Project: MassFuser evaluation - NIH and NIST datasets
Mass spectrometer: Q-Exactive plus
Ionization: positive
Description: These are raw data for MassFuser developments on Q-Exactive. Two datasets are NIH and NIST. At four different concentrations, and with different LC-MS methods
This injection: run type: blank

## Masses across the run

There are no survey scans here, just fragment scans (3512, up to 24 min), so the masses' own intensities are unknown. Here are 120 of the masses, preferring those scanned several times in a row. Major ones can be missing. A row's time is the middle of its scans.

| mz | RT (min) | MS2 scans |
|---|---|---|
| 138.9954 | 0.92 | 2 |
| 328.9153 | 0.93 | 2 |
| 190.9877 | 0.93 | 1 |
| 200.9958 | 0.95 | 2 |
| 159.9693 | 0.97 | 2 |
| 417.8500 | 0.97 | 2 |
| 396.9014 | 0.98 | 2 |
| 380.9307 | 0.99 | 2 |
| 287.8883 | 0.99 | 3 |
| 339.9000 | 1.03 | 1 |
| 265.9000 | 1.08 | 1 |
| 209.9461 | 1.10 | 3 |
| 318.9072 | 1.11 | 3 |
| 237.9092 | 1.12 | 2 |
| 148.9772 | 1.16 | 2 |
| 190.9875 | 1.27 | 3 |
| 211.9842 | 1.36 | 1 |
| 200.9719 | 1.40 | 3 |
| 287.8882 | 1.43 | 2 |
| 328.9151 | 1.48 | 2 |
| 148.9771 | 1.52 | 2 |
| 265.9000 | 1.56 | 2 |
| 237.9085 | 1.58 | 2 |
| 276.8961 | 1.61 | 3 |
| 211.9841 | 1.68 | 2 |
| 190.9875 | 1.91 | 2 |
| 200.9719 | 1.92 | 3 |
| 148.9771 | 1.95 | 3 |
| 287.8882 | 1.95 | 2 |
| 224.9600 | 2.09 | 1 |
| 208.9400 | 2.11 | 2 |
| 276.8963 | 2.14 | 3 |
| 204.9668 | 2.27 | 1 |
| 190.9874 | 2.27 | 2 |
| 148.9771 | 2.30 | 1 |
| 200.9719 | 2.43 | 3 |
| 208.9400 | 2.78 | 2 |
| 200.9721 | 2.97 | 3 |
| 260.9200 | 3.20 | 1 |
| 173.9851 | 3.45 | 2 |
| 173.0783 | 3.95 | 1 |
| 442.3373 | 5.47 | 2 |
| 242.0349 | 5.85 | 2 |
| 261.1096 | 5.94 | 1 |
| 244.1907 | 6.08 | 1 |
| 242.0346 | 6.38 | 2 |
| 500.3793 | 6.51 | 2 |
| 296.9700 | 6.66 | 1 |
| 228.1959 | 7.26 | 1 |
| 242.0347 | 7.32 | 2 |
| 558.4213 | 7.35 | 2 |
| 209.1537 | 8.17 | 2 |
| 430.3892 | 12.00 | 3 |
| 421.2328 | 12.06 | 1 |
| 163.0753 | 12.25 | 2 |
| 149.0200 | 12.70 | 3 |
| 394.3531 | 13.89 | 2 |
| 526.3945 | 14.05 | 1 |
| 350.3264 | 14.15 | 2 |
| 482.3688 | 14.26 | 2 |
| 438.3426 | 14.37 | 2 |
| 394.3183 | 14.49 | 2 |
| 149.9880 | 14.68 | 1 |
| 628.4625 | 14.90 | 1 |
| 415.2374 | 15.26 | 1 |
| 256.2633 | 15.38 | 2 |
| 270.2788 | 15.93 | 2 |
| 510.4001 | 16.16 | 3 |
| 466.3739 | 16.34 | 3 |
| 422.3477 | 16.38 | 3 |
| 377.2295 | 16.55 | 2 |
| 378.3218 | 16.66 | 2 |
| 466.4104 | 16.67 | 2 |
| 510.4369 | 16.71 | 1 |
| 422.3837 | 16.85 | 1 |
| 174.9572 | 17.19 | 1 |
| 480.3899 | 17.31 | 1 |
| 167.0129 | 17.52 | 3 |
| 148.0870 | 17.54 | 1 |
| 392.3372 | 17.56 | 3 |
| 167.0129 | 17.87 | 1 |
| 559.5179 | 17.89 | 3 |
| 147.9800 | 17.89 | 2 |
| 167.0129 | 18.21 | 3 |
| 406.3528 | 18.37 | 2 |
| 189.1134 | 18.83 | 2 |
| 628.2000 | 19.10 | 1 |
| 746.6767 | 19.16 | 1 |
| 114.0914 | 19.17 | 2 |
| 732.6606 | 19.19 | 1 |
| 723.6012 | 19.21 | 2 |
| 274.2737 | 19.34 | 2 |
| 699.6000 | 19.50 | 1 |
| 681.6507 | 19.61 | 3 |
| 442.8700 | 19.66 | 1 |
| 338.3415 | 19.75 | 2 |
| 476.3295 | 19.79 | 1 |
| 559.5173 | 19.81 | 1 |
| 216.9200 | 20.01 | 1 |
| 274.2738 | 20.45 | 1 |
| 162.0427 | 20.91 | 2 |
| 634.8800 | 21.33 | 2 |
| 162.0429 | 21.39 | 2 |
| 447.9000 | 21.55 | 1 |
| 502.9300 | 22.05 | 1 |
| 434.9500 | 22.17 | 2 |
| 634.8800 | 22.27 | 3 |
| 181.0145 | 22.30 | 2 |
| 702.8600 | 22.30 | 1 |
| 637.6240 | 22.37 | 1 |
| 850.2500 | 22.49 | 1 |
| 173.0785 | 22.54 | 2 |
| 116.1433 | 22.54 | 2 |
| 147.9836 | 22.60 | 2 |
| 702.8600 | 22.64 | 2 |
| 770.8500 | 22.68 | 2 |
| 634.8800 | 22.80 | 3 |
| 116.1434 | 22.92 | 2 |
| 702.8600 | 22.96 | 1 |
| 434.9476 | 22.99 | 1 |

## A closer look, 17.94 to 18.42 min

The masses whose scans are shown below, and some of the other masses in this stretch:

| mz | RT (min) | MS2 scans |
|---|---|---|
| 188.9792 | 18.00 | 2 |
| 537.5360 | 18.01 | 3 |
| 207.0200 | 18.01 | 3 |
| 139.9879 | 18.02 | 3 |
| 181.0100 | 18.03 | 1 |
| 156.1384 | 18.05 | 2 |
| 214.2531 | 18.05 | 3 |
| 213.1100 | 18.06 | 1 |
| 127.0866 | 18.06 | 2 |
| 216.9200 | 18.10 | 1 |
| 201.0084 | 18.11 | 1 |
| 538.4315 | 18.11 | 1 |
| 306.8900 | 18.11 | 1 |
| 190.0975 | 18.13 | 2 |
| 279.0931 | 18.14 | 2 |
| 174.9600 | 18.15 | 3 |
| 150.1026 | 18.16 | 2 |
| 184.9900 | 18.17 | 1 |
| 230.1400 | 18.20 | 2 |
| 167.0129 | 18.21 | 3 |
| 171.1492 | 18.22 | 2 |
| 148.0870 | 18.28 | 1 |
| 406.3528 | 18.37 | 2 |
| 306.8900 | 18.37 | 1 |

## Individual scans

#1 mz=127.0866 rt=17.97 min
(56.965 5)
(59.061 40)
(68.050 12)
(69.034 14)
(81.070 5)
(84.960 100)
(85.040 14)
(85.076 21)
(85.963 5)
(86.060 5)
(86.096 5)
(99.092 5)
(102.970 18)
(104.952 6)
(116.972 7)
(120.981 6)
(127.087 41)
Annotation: Likely formula C6H10N2O ([M+H]+, ion C6H11N2O+).

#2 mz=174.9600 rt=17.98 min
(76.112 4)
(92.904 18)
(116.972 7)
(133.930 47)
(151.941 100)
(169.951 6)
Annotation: Reads as inorganic or metal-containing ion. Confidence 0.80.

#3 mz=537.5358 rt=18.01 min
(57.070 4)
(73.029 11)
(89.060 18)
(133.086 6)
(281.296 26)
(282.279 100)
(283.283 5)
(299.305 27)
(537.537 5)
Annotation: [M+H]+ of C34H68N2O2; a weak lead is N-[2-(hexadecanoylamino)ethyl]hexadecanamide, CCCCCCCCCCCCCCCC(=O)NCCNC(=O)CCCCCCCCCCCCCCC or something close to it. Confidence 0.69. Class: Fatty Acyls.
Peaks: m/z 57.070 C4H9+ | m/z 73.029 C3H5O2+ | m/z 281.296 C18H37N2+ | m/z 282.279 C18H36NO+ | m/z 299.305 C18H39N2O+ | m/z 537.537 C34H69N2O2+ (precursor)

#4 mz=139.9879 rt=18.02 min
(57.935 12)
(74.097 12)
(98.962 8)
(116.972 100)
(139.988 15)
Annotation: Reads as nickel adduct ion (NiC4H6N2+). Confidence 0.60.

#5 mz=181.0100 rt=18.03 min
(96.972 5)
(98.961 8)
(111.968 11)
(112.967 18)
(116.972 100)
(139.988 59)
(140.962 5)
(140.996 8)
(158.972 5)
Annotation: Reads as inorganic or metal-containing ion. Confidence 0.80.

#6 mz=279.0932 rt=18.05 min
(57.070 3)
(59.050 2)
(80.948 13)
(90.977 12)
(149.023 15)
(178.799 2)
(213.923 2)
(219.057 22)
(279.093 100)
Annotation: Ion formula probably C18H16OP+.

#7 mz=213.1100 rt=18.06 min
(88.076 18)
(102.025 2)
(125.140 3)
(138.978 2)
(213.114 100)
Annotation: Reads as inorganic or metal-containing ion. A better scan would help confirm this. Confidence 0.71.

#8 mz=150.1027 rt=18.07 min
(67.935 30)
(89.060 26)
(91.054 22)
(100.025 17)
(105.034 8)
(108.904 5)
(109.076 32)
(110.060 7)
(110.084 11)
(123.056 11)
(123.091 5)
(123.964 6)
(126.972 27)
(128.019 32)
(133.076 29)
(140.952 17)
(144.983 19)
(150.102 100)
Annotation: Ion formula probably C8H12N3+.

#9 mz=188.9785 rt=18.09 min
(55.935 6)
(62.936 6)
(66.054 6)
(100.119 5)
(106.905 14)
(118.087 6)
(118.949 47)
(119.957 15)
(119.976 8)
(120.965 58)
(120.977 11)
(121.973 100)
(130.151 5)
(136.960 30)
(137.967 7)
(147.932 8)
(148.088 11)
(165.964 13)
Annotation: Reads as inorganic or metal-containing ion. Confidence 0.80.

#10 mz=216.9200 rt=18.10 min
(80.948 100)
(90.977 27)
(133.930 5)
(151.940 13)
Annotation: Reads as inorganic or metal-containing ion. Confidence 0.80.

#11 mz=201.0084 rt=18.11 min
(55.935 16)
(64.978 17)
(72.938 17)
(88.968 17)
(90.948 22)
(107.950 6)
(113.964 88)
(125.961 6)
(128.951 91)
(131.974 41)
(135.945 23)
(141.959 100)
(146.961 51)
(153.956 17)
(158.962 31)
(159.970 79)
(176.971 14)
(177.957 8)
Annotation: Reads as inorganic or metal-containing ion. Confidence 0.80.

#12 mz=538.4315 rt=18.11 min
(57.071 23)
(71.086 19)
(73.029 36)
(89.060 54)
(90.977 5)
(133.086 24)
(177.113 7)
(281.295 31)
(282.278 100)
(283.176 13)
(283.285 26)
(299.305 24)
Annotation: Ion formula probably C28H60NO8+. Confidence 0.82.
Peaks: m/z 57.071 C4H9+ | m/z 71.086 C5H11+ | m/z 73.029 C3H5O2+ | m/z 282.278 C18H36NO+ | m/z 283.176 C12H27O7+

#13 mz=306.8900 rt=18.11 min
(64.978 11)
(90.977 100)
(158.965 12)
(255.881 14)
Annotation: Reads as inorganic or metal-containing ion. Confidence 0.80.

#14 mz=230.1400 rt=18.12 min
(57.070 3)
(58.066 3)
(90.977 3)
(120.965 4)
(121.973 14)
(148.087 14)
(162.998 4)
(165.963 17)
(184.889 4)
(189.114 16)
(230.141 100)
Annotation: Ion formula probably C12H16N5+. A better scan would help confirm this.

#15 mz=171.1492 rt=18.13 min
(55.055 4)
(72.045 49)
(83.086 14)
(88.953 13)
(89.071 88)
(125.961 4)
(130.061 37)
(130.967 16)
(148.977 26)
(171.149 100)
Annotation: Likely 3-Cyclohexyl-1,1-dimethylurea, CN(C)C(=O)NC1CCCCC1 (C9H18N2O, [M+H]+). Confidence 0.75.
Peaks: m/z 55.055 C4H7+ | m/z 72.045 C3H6NO+ (C6H13N lost) | m/z 83.086 C6H11+ (C3H8N2O lost) | m/z 89.071 C3H9N2O+ (C6H10 lost) | m/z 171.149 C9H19N2O+ (precursor)
Chance of each structure for C9H18N2O [M+H]+: 0.75 3-Cyclohexyl-1,1-dimethylurea, CN(C)C(=O)NC1CCCCC1 | 0.25 other

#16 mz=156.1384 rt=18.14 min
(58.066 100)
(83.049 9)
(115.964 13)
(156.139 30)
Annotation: [M+H]+ of C9H17NO; best candidate, uncertain: Triacetonamine, CC1(C)CC(=O)CC(C)(C)N1. Confidence 0.55.
Peaks: m/z 58.066 C3H8N+ (C6H10O lost) | m/z 83.049 C5H7O+ (C4H11N lost) | m/z 156.139 C9H18NO+ (precursor)
Chance of each structure for C9H17NO [M+H]+: 0.55 Triacetonamine, CC1(C)CC(=O)CC(C)(C)N1 | 0.04 1-ethyl-2,2-dimethylpiperidin-4-one, CCN1CCC(=O)CC1(C)C | 0.41 other

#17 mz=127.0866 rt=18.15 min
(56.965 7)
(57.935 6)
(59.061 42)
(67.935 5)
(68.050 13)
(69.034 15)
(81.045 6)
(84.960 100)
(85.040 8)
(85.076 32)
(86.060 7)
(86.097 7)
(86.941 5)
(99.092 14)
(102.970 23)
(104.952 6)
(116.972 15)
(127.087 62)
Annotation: Likely formula C6H10N2O ([M+H]+, ion C6H11N2O+).

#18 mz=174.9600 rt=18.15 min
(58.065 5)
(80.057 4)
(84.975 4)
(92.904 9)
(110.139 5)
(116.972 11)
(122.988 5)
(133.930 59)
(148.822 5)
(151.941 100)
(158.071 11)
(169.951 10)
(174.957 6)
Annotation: Reads as inorganic or metal-containing ion. Confidence 0.80.

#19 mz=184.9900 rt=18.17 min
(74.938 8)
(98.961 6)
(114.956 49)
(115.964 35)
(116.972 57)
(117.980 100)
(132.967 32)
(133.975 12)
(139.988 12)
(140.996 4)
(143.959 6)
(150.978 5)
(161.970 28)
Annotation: Reads as inorganic or metal-containing ion. Confidence 0.80.

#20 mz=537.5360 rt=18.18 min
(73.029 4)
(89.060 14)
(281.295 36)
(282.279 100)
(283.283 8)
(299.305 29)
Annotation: [M+H]+ of C34H68N2O2; a weak lead is N-[2-(hexadecanoylamino)ethyl]hexadecanamide, CCCCCCCCCCCCCCCC(=O)NCCNC(=O)CCCCCCCCCCCCCCC or something close to it. Confidence 0.69. Class: Fatty Acyls.
Peaks: m/z 73.029 C3H5O2+ | m/z 281.295 C18H37N2+ | m/z 282.279 C18H36NO+ | m/z 299.305 C18H39N2O+

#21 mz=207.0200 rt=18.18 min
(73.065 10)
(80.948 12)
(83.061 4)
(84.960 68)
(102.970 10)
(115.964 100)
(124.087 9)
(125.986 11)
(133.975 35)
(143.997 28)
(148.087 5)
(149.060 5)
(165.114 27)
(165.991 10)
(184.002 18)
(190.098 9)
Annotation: Reads as inorganic or metal-containing ion. Confidence 0.80.

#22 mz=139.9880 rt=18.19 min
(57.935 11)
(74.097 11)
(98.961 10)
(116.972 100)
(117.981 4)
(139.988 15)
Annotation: Reads as nickel adduct ion (NiC4H6N2+). Confidence 0.60.

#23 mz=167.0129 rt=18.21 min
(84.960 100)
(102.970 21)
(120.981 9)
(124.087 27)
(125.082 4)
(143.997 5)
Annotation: Reads as calcium adduct ion (CaC5H7N2O2+). Confidence 0.89.

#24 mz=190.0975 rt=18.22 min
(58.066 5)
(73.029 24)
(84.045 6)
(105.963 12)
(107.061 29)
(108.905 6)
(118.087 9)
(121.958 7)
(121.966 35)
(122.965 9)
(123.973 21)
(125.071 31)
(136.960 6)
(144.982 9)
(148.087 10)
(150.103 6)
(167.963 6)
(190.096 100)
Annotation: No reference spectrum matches. No confident formula. Mass differences fit C2H2O to 148.087.

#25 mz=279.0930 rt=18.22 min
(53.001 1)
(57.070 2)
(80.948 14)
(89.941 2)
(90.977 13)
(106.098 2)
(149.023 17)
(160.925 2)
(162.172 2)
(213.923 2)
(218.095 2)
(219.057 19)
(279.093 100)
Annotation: Ion formula probably C18H16OP+.

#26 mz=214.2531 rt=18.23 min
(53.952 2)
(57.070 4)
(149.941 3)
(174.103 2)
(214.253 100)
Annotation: Ion formula probably C14H32N+.

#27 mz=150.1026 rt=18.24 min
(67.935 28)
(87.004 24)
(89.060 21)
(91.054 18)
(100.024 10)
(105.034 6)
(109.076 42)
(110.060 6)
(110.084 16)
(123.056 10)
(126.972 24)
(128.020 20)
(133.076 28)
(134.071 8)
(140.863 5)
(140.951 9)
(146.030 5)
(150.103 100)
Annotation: Ion formula probably C8H12N3+.

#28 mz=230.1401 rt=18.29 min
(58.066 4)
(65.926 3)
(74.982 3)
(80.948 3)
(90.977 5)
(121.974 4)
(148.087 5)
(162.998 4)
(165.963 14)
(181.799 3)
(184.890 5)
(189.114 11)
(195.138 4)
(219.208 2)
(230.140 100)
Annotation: Ion formula probably C12H16N5+. A better scan would help confirm this.

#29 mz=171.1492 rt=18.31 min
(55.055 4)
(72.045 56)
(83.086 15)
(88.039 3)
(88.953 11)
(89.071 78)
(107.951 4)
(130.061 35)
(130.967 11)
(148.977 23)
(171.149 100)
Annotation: Likely 3-Cyclohexyl-1,1-dimethylurea, CN(C)C(=O)NC1CCCCC1 (C9H18N2O, [M+H]+). Confidence 0.75.
Peaks: m/z 55.055 C4H7+ | m/z 72.045 C3H6NO+ (C6H13N lost) | m/z 83.086 C6H11+ (C3H8N2O lost) | m/z 89.071 C3H9N2O+ (C6H10 lost) | m/z 171.149 C9H19N2O+ (precursor)
Chance of each structure for C9H18N2O [M+H]+: 0.75 3-Cyclohexyl-1,1-dimethylurea, CN(C)C(=O)NC1CCCCC1 | 0.25 other

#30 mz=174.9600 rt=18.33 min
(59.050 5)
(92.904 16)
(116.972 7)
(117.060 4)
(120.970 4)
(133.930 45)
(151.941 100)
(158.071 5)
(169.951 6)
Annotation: Reads as inorganic or metal-containing ion. Confidence 0.80.

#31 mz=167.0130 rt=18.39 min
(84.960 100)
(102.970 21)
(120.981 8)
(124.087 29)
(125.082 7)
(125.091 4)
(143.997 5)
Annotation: Reads as calcium adduct ion (CaC5H7N2O2+). Confidence 0.89.

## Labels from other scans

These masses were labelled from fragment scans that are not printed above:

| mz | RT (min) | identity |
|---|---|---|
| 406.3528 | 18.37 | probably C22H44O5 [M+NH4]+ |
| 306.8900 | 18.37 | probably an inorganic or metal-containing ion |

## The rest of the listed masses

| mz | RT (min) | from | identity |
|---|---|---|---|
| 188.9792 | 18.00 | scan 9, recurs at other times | probably an inorganic or metal-containing ion (perhaps background, or a peak's tail) |
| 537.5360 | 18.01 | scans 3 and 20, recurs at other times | tentatively N-[2-(hexadecanoylamino)ethyl]hexadecanamide or an isomer, C34H68N2O2 [M+H]+, usually a lab contaminant (perhaps background, or a peak's tail) |
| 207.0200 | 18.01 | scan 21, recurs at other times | probably an inorganic or metal-containing ion (perhaps background, or a peak's tail) |
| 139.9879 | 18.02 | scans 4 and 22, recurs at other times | probably a nickel adduct ion (perhaps background, or a peak's tail) |
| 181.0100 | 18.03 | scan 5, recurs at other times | probably an inorganic or metal-containing ion (perhaps background, or a peak's tail) |
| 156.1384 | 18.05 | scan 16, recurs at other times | tentatively Triacetonamine, C9H17NO [M+H]+, usually a lab contaminant (perhaps background, or a peak's tail) |
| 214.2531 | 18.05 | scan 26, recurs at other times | tentatively C14H32N+ (perhaps background, or a peak's tail) |
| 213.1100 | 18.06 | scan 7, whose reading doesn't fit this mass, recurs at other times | not assigned (perhaps background, or a peak's tail) |
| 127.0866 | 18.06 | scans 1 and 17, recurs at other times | probably C6H10N2O [M+H]+ (perhaps background, or a peak's tail) |
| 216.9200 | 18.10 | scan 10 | probably an inorganic or metal-containing ion |
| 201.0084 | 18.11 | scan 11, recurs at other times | probably an inorganic or metal-containing ion (perhaps background, or a peak's tail) |
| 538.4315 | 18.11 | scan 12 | tentatively C28H60NO8+ |
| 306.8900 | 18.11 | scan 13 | probably an inorganic or metal-containing ion |
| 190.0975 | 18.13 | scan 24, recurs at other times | not assigned (perhaps background, or a peak's tail) |
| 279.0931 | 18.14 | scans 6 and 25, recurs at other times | tentatively C18H16OP+ (perhaps background, or a peak's tail) |
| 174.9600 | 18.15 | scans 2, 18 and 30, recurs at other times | probably an inorganic or metal-containing ion (perhaps background, or a peak's tail) |
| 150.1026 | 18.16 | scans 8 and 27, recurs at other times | tentatively C8H12N3+ (perhaps background, or a peak's tail) |
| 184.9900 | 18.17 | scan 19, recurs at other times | probably an inorganic or metal-containing ion (perhaps background, or a peak's tail) |
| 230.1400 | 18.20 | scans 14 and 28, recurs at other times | tentatively C12H16N5+ (perhaps background, or a peak's tail) |
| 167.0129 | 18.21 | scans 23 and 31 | probably a calcium adduct ion |
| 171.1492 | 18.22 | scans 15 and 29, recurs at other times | likely 3-Cyclohexyl-1,1-dimethylurea, C9H18N2O [M+H]+ (perhaps background, or a peak's tail) |
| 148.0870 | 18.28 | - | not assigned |